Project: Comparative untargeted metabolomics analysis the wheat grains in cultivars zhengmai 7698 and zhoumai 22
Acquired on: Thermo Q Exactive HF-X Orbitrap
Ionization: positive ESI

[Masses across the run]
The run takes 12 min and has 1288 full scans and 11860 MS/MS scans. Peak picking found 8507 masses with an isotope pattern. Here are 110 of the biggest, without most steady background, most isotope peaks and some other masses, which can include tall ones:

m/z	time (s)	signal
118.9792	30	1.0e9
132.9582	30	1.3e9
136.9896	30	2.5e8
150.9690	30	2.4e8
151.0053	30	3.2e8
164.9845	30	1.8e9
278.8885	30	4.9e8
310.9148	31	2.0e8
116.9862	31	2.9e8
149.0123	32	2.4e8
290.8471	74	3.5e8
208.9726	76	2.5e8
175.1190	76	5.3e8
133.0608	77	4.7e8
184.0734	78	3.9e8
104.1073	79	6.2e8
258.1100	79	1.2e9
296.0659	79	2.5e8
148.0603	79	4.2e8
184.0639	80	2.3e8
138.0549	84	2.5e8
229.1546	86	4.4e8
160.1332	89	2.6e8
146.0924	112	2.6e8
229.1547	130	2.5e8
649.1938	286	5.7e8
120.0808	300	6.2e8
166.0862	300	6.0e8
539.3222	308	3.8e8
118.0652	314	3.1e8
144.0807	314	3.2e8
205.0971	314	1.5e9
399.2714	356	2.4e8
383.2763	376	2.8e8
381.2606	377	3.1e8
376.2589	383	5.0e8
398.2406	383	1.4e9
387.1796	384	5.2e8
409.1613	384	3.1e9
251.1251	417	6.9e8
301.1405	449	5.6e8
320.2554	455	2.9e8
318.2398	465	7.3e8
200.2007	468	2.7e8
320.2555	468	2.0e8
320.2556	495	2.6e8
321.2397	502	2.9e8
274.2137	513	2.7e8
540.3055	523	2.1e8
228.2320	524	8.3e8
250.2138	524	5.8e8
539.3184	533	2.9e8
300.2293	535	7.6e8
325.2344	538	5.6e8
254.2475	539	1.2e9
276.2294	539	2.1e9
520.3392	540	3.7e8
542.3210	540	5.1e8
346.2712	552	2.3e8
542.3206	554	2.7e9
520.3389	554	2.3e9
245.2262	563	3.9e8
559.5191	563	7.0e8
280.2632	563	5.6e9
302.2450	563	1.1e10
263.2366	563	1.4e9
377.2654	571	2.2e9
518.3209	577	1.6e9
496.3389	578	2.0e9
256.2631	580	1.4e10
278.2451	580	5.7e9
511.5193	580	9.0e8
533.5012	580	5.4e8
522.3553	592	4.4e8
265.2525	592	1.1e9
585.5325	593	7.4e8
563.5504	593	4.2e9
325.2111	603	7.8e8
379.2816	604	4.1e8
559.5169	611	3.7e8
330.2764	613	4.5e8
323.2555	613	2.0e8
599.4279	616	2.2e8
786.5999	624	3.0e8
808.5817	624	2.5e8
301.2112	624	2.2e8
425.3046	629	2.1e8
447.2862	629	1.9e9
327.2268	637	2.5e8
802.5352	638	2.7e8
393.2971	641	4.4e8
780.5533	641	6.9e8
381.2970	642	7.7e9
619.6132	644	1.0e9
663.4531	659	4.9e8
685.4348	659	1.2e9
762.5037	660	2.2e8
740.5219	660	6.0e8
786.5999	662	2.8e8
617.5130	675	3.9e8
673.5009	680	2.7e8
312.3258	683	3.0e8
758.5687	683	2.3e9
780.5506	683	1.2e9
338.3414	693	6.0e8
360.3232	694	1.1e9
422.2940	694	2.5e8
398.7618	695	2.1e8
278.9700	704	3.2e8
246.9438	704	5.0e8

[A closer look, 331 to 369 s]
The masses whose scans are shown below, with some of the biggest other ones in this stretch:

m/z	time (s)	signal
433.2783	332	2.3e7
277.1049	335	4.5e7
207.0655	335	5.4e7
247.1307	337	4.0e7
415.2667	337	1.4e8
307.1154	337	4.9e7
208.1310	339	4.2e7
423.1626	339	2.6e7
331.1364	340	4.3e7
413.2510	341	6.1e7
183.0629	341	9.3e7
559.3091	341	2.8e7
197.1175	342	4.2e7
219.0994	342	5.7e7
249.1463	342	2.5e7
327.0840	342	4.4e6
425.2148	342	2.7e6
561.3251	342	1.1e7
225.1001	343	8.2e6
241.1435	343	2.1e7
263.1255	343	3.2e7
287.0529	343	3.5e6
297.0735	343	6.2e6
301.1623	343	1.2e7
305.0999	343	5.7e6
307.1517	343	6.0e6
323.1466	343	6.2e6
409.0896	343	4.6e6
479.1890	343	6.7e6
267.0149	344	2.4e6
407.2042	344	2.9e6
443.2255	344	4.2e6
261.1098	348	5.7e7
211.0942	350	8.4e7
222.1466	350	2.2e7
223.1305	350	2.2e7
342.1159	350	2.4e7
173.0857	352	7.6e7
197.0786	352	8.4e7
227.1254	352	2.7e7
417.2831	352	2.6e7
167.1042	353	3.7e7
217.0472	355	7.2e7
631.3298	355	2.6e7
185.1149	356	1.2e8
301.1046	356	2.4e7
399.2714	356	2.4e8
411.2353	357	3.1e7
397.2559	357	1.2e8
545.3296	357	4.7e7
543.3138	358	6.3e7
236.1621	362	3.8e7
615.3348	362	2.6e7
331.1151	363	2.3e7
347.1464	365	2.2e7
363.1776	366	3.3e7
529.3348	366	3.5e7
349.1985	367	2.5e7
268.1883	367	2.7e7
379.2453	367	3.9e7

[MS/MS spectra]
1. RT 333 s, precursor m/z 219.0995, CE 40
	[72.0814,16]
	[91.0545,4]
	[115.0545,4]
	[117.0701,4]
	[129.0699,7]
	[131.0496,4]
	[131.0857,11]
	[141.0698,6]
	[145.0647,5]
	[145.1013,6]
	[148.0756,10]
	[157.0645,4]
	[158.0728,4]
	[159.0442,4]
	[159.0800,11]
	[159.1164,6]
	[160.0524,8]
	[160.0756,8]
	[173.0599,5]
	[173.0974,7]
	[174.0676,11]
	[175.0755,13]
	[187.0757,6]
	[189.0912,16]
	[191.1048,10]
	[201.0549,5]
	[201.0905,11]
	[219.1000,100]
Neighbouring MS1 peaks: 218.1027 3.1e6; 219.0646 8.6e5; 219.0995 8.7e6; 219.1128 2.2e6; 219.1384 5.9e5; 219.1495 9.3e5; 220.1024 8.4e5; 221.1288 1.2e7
Composition C11H16NaO3+; not identified further. This ion alone may not settle the call.

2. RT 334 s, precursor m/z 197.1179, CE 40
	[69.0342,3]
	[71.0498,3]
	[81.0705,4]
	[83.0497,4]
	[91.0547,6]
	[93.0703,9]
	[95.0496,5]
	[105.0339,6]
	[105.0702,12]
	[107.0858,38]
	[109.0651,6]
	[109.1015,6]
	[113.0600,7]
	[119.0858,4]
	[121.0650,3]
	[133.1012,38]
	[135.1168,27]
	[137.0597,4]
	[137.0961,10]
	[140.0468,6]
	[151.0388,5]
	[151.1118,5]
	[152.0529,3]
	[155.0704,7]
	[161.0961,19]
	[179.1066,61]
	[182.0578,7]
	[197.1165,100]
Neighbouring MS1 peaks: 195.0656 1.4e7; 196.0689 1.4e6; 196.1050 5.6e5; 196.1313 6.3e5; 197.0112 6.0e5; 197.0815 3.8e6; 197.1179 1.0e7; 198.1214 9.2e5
Level 2: Loliolide | C11H16O3 | [M+H]+ | CC1(C)CC(O)CC2(C)OC(=O)C=C12.
Peak formulas, by exact mass: 197.1165 = C11H17O3+ precursor; 179.1066 = C11H15O2+; 161.0961 = C11H13O+; 151.1118 = C10H15O+; 137.0961 = C9H13O+; 137.0597 = C8H9O2+; 135.1168 = C10H15+; 133.1012 = C10H13+; 121.0650 = C8H9O+; 119.0858 = C9H11+; 113.0600 = C6H9O2+; 109.1015 = C8H13+; 109.0651 = C7H9O+; 107.0858 = C8H11+; 105.0702 = C8H9+; 95.0496 = C6H7O+; 93.0703 = C7H9+; 91.0547 = C7H7+; 83.0497 = C5H7O+; 81.0705 = C6H9+

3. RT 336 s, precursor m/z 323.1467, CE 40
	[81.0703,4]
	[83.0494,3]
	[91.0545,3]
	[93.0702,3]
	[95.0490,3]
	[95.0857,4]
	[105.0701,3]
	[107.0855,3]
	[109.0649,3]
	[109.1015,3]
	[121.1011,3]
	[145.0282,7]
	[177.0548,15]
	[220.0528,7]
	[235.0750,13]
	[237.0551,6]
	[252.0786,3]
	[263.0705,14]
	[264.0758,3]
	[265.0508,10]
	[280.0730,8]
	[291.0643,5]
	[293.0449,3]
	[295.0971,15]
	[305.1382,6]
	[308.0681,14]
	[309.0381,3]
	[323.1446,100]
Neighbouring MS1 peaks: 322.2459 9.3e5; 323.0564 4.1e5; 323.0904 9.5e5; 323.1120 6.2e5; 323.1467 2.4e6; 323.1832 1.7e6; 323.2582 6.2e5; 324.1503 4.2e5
By mass alone: 121.1011 C9H13+, 109.1015 C8H13+, 109.0649 C7H9O+, 107.0855 C8H11+, 105.0701 C8H9+, 95.0857 C7H11+, 93.0702 C7H9+, 91.0545 C7H7+, 83.0494 C5H7O+, 81.0703 C6H9+. The spectrum may be mixed.

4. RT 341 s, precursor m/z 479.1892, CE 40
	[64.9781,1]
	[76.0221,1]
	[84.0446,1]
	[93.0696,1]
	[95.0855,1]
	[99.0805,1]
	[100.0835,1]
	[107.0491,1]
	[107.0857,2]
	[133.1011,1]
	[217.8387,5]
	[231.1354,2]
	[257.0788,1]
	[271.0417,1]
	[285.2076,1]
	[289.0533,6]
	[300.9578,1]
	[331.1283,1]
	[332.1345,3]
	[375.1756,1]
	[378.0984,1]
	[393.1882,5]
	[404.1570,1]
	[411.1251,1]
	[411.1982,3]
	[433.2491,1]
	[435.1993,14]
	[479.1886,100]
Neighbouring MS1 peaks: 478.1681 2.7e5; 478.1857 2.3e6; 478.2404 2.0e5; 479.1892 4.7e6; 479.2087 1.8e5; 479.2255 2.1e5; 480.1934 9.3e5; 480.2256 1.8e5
C22H32NaO10+; most likely C22H32O10 as [M+Na]+. No structure assigned.
Peak formulas, by exact mass: 479.1886 = C22H32NaO10+ precursor; 435.1993 = C21H32NaO8+; 393.1882 = C19H30NaO7+; 289.0533 = C9H14NaO9+; 285.2076 = C16H29O4+; 257.0788 = C13H14NaO4+; 231.1354 = C13H20NaO2+; 133.1011 = C10H13+; 107.0857 = C8H11+; 107.0491 = C7H7O+; 99.0805 = C6H11O+; 95.0855 = C7H11+; 93.0696 = C7H9+
Candidates for C22H32O10 [M+Na]+, with the chance of each: CC1=CC(=O)CC(C)(C)C1C=CC(C)OC1OC(COC(=O)CC(=O)O)C(O)C(O)C1O (in silico) (0.13); none of these (0.87)

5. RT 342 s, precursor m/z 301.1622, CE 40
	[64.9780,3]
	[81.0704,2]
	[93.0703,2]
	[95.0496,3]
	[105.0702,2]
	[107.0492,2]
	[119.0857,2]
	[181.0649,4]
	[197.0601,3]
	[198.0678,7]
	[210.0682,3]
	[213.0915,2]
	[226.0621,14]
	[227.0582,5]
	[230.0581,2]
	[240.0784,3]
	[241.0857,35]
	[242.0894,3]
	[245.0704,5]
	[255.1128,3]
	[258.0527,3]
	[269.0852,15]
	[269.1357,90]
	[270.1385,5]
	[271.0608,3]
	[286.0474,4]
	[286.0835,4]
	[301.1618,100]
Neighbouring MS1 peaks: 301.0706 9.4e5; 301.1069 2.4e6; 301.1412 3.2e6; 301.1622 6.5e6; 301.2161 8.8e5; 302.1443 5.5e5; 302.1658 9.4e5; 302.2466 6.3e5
Best ion formula, uncertain: C13H26NaO6+. This ion alone may not settle the call. The spectrum may be mixed.
Peak formulas, by exact mass: 301.1618 = C13H26NaO6+ precursor; 269.1357 = C12H22NaO5+

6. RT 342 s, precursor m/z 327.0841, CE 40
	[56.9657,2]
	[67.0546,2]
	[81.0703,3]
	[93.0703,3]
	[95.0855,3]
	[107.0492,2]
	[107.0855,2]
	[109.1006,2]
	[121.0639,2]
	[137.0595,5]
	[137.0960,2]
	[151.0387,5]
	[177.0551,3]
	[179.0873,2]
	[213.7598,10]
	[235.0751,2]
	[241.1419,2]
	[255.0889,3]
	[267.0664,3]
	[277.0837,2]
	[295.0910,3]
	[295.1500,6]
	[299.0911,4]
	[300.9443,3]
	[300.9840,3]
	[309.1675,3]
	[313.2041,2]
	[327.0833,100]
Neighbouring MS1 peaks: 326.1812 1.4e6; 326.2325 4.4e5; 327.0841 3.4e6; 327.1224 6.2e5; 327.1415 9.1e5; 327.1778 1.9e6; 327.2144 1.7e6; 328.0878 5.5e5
Best ion formula, uncertain: C16H16NaO6+. The spectrum may be mixed.
Peak formulas, by exact mass: 327.0833 = C16H16NaO6+ precursor; 299.0911 = C15H16NaO5+; 267.0664 = C16H11O4+; 235.0751 = C16H11O2+; 177.0551 = C10H9O3+; 151.0387 = C8H7O3+; 137.0960 = C9H13O+; 137.0595 = C8H9O2+; 109.1006 = C8H13+; 107.0855 = C8H11+; 107.0492 = C7H7O+; 95.0855 = C7H11+; 93.0703 = C7H9+; 81.0703 = C6H9+; 67.0546 = C5H7+
Candidates for C16H16O6 [M+Na]+, with the chance of each: Hesperetin dihydrochalcone, COc1ccc(CCC(=O)c2c(O)cc(O)cc2O)cc1O (0.15); none of these (0.85)

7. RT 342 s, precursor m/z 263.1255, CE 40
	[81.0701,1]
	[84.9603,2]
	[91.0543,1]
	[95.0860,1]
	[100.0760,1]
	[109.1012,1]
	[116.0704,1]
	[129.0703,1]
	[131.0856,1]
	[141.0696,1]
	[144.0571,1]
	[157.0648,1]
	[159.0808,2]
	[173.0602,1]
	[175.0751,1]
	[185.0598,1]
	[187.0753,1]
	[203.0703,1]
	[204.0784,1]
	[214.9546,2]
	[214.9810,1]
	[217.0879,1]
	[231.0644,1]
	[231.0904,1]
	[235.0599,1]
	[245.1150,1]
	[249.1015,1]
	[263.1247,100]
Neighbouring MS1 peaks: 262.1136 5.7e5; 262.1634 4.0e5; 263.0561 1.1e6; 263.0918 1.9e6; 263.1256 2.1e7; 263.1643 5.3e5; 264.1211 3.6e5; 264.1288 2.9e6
Composition C13H20NaO4+; not identified further. This ion alone may not settle the call.

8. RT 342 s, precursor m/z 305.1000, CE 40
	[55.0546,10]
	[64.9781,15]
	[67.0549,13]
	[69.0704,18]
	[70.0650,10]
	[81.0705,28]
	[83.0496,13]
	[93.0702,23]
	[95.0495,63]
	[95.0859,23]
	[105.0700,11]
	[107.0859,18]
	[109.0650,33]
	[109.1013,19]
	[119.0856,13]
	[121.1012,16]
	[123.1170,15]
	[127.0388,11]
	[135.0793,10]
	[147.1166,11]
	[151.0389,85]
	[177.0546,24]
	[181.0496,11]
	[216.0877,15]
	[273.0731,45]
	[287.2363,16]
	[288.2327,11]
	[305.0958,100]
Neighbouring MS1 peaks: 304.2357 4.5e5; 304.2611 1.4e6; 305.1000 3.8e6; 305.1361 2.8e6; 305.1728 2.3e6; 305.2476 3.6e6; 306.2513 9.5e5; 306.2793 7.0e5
By mass alone: 147.1166 C11H15+, 123.1170 C9H15+, 121.1012 C9H13+, 119.0856 C9H11+, 109.1013 C8H13+, 109.0650 C7H9O+, 107.0859 C8H11+, 105.0700 C8H9+, 95.0859 C7H11+, 95.0495 C6H7O+, 93.0702 C7H9+, 83.0496 C5H7O+, 81.0705 C6H9+, 70.0650 C4H8N+, 69.0704 C5H9+, 67.0549 C5H7+, 55.0546 C4H7+. The spectrum may be mixed.

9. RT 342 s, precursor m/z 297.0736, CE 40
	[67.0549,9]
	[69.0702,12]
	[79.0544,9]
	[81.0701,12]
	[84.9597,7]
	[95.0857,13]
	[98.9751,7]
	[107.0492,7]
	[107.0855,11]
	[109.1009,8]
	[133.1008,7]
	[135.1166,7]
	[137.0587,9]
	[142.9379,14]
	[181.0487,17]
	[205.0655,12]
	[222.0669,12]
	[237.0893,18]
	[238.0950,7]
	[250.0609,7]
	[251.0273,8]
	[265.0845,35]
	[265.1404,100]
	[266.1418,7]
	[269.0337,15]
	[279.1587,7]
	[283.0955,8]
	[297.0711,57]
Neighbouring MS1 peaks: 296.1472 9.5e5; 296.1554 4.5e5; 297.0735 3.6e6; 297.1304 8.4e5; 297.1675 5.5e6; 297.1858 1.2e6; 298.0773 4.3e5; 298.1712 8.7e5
Best ion formula, uncertain: C15H14NaO5+. The spectrum may be mixed.

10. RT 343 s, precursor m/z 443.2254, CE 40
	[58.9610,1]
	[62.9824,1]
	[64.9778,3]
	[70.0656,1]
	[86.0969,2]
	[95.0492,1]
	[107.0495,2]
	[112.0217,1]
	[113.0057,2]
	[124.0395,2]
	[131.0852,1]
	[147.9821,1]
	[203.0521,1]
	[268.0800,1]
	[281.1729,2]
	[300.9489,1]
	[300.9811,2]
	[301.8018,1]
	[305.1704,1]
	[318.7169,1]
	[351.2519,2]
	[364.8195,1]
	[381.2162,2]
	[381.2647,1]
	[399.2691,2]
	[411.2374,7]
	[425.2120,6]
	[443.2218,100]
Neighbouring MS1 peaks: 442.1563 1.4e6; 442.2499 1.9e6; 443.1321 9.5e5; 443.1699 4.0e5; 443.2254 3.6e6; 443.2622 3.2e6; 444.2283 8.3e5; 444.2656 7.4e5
Losses from the precursor: C6H10O5 to 281.1729. By mass alone: 131.0852 C10H11+, 107.0495 C7H7O+, 86.0969 C5H12N+, 70.0656 C4H8N+. The spectrum may be mixed.

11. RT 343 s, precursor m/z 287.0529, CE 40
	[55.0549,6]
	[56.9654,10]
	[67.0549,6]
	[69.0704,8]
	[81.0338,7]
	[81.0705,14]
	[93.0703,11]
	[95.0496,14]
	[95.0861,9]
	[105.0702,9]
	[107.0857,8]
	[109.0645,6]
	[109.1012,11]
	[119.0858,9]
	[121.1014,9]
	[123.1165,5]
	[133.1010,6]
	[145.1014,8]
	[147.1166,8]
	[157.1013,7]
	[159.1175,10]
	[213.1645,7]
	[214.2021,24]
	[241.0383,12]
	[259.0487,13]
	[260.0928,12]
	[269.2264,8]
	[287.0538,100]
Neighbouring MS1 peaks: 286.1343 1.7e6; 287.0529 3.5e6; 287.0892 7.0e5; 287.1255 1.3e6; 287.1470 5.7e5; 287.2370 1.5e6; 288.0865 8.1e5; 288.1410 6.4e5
Composition C13H12NaO6+; not identified further. This ion alone may not settle the call. The spectrum may be mixed.

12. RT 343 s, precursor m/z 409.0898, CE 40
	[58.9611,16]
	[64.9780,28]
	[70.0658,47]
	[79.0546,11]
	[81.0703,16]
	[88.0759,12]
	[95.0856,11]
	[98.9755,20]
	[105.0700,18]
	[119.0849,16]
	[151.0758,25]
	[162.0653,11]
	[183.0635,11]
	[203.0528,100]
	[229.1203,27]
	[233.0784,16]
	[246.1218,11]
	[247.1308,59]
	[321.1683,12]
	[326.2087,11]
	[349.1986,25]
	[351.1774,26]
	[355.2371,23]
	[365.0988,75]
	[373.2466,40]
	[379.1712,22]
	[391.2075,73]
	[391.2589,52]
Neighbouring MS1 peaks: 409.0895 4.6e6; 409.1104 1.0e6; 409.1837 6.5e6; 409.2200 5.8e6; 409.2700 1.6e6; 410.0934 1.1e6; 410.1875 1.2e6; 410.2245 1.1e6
By mass alone: 105.0700 C8H9+, 95.0856 C7H11+, 88.0759 C4H10NO+, 81.0703 C6H9+, 79.0546 C6H7+, 70.0658 C4H8N+. The spectrum may be mixed.

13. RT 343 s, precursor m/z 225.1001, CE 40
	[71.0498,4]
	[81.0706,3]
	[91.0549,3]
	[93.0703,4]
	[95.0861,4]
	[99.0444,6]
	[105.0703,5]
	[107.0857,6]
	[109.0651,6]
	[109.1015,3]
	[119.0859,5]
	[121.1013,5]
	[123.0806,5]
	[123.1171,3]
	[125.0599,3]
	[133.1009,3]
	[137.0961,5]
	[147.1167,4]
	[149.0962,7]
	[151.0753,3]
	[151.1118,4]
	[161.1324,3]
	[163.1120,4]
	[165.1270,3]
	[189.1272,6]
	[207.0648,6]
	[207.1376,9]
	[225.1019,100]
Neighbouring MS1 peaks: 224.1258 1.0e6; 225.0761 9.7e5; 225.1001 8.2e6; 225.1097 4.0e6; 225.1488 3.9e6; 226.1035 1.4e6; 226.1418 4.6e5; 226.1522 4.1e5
By mass alone: 133.1009 C10H13+, 123.0806 C8H11O+, 121.1013 C9H13+, 119.0859 C9H11+, 109.1015 C8H13+, 109.0651 C7H9O+, 107.0857 C8H11+, 105.0703 C8H9+, 95.0861 C7H11+, 93.0703 C7H9+, 91.0549 C7H7+, 81.0706 C6H9+, 71.0498 C4H7O+. The spectrum may be mixed.

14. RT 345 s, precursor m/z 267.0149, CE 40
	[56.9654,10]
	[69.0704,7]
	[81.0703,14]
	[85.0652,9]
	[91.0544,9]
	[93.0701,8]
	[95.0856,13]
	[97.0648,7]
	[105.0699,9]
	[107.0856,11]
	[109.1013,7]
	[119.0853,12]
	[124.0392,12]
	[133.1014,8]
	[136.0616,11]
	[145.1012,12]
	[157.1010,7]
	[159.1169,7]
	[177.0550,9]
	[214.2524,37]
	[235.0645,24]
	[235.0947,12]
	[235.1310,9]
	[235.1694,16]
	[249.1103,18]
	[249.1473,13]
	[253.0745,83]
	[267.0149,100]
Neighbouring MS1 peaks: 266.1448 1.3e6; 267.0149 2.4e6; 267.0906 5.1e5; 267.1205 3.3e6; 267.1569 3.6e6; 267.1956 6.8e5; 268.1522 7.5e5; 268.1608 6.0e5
By mass alone: 91.0544 C7H7+. The spectrum may be mixed.

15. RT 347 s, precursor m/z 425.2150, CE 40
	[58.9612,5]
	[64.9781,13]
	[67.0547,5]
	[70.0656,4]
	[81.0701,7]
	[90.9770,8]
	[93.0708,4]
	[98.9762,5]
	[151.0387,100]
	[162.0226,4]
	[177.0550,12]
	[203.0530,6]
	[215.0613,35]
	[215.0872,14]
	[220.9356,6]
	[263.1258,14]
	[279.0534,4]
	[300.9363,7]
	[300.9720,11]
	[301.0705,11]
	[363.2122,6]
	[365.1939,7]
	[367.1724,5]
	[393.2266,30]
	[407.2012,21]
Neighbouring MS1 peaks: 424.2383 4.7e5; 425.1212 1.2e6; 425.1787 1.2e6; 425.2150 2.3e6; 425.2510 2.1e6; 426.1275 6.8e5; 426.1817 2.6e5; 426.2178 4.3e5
Best ion formula, uncertain: C20H34NaO8+. A better scan would help confirm this. The spectrum may be mixed.

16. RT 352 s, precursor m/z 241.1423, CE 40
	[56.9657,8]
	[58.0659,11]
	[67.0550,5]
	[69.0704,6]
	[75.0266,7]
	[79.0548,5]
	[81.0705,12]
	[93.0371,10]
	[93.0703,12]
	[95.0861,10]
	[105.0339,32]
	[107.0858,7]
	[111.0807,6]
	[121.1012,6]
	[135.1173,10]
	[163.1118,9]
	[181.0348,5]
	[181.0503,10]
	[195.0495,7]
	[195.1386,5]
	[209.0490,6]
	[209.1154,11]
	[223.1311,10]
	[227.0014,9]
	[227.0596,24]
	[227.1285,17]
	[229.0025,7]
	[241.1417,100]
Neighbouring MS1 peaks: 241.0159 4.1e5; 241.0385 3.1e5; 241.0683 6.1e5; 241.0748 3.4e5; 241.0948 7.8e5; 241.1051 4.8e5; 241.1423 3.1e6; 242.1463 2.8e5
By mass alone: 135.1173 C10H15+, 121.1012 C9H13+, 111.0807 C7H11O+, 107.0858 C8H11+, 95.0861 C7H11+, 93.0703 C7H9+, 81.0705 C6H9+, 79.0548 C6H7+, 69.0704 C5H9+, 67.0550 C5H7+, 58.0659 C3H8N+. The spectrum may be mixed.

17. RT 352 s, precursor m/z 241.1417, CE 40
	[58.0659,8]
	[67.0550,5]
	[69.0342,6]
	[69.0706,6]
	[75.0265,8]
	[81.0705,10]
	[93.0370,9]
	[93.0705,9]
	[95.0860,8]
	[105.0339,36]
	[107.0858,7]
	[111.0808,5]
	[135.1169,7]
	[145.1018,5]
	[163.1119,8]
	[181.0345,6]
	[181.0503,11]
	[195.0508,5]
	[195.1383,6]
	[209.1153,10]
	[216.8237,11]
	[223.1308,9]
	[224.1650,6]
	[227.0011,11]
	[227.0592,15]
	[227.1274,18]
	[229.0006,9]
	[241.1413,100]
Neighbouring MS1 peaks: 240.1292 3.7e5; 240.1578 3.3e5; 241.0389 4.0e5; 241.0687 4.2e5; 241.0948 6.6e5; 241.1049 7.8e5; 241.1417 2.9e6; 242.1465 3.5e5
Best ion formula, uncertain: C11H22NaO4+. A better scan would help confirm this. The spectrum may be mixed.

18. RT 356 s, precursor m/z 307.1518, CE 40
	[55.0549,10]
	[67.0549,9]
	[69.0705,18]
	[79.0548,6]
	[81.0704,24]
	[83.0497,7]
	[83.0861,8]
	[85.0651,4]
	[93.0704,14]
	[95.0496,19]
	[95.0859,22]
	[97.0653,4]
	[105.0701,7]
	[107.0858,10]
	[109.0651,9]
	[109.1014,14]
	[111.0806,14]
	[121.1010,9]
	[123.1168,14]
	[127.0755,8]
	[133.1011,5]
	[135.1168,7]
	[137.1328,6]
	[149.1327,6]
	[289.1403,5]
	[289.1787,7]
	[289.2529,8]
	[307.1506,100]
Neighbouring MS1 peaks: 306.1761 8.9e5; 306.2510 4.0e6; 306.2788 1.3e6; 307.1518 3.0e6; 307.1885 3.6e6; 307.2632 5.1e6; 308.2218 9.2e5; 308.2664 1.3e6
Candidate ion formulas, none certain: C15H24NaO5+ 0.53. Top candidate: [M+Na]+ of C15H24O5. Assuming C15H24NaO5+: assigned product ions: 149.1327 C11H17+, 137.1328 C10H17+, 135.1168 C10H15+, 133.1011 C10H13+, 127.0755 C7H11O2+, 123.1168 C9H15+, 121.1010 C9H13+, 111.0806 C7H11O+, 109.1014 C8H13+, 109.0651 C7H9O+, 107.0858 C8H11+, 105.0701 C8H9+, 97.0653 C6H9O+, 95.0859 C7H11+, 95.0496 C6H7O+, 93.0704 C7H9+, 85.0651 C5H9O+, 83.0861 C6H11+, 83.0497 C5H7O+, 81.0704 C6H9+, 79.0548 C6H7+, 69.0705 C5H9+, 67.0549 C5H7+, 55.0549 C4H7+. The spectrum may be mixed.

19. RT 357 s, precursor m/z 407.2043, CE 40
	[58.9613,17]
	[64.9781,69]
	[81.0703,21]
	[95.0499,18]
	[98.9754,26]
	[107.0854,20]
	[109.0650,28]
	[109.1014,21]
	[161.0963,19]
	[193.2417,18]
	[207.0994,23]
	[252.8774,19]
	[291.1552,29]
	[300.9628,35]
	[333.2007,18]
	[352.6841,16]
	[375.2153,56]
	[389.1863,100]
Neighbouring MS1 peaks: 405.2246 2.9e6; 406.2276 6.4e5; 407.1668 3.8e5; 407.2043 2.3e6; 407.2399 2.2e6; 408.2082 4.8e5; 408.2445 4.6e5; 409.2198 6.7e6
By mass alone: 109.1014 C8H13+, 109.0650 C7H9O+, 107.0854 C8H11+, 95.0499 C6H7O+, 81.0703 C6H9+. The spectrum may be mixed.

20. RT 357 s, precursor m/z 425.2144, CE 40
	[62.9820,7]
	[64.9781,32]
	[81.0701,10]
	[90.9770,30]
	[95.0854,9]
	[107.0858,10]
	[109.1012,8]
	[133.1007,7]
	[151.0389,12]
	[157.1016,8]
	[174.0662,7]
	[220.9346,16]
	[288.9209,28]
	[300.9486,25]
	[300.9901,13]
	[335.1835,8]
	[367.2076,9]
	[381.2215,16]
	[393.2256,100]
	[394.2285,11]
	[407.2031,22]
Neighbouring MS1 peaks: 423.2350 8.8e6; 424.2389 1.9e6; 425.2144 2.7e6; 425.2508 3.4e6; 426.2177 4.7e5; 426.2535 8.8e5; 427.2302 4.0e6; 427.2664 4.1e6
Best ion formula, uncertain: C20H34NaO8+. A better scan would help confirm this. The spectrum may be mixed.

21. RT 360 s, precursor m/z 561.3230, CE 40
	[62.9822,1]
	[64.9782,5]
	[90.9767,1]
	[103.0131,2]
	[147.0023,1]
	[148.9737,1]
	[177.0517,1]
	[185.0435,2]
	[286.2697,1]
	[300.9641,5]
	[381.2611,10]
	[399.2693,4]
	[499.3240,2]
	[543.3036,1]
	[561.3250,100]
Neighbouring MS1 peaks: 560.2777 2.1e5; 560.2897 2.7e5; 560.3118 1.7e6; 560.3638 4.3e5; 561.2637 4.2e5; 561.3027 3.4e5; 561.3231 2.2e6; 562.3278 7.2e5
Composition C26H50NaO11+; not identified further. A better scan would help confirm this.

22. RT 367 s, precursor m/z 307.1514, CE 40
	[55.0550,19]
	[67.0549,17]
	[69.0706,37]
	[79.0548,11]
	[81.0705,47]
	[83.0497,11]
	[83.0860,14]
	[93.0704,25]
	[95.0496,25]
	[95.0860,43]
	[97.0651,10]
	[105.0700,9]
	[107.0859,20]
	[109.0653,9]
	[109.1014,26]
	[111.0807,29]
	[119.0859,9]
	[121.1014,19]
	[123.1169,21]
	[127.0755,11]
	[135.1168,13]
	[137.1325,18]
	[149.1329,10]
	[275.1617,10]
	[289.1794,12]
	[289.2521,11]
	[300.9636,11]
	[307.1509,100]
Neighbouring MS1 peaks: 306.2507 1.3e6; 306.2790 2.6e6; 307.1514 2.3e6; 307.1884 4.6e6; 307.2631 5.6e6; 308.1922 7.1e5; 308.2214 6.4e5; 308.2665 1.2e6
C15H24NaO5+; most likely C15H24O5 as [M+Na]+. No structure assigned. The spectrum may be mixed.
Peak formulas, by exact mass: 307.1509 = C15H24NaO5+ precursor; 149.1329 = C11H17+; 137.1325 = C10H17+; 135.1168 = C10H15+; 127.0755 = C7H11O2+; 123.1169 = C9H15+; 121.1014 = C9H13+; 119.0859 = C9H11+; 111.0807 = C7H11O+; 109.1014 = C8H13+; 109.0653 = C7H9O+; 107.0859 = C8H11+; 105.0700 = C8H9+; 97.0651 = C6H9O+; 95.0860 = C7H11+; 95.0496 = C6H7O+; 93.0704 = C7H9+; 83.0860 = C6H11+; 83.0497 = C5H7O+; 81.0705 = C6H9+; 79.0548 = C6H7+; 69.0706 = C5H9+; 67.0549 = C5H7+; 55.0550 = C4H7+
Candidates for C15H24O5 [M+Na]+, with the chance of each: Dihydroartemisinin, CC1CCC2C(C)C(O)OC3OC4(C)CCC1C32OO4 (0.08); CC1CCC2C(C)C(O)OC3OCC4(C)CC1C32OO4 (0.03); none of these (0.89)

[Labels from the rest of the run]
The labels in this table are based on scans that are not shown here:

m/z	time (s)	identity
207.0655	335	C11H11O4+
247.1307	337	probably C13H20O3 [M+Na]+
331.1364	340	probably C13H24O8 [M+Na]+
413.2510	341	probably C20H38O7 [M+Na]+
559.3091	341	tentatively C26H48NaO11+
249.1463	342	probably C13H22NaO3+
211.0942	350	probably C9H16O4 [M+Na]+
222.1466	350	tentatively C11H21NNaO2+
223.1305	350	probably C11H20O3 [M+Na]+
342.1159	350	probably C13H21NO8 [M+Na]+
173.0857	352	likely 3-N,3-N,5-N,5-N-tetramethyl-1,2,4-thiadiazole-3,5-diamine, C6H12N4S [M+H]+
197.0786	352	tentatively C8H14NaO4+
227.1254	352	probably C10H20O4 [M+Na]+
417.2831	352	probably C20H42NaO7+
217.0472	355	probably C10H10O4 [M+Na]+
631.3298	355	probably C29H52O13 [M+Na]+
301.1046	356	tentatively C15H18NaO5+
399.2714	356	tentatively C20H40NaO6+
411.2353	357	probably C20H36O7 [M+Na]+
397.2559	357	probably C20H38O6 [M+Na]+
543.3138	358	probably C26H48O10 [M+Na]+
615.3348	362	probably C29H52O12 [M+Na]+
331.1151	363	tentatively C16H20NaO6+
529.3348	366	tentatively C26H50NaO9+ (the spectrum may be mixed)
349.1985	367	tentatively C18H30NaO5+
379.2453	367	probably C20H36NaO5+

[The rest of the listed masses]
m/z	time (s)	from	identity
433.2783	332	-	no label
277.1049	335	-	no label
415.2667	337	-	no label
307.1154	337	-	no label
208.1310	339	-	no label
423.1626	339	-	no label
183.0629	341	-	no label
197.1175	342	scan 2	putatively Loliolide, C11H16O3 [M+H]+
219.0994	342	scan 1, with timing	probably [M+Na]+ of the molecule that gives 197.1175 (putatively Loliolide)
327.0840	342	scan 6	tentatively C16H16NaO6+ (the spectrum may be mixed)
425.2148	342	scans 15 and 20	tentatively C20H34NaO8+ (the spectrum may be mixed)
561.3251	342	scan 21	probably C26H50NaO11+
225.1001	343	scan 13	no label
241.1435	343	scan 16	no label
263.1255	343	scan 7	probably C13H20NaO4+
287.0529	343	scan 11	probably C13H12NaO6+ (the spectrum may be mixed)
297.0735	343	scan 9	tentatively C15H14NaO5+ (the spectrum may be mixed)
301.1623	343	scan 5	tentatively C13H26NaO6+ (the spectrum may be mixed)
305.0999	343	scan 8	no label
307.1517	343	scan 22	probably C15H24O5 [M+Na]+ (the spectrum may be mixed)
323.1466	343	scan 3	no label
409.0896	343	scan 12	no label
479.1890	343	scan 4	probably C22H32O10 [M+Na]+
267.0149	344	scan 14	no label
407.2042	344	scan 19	no label
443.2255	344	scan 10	no label
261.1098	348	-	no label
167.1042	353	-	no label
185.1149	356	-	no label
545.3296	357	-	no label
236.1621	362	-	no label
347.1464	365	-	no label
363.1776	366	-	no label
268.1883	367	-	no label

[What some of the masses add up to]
- At 342 s, 2 masses probably come from one molecule, putatively Loliolide (C11H16O3): 197.1175 [M+H]+ and 219.0994 [M+Na]+.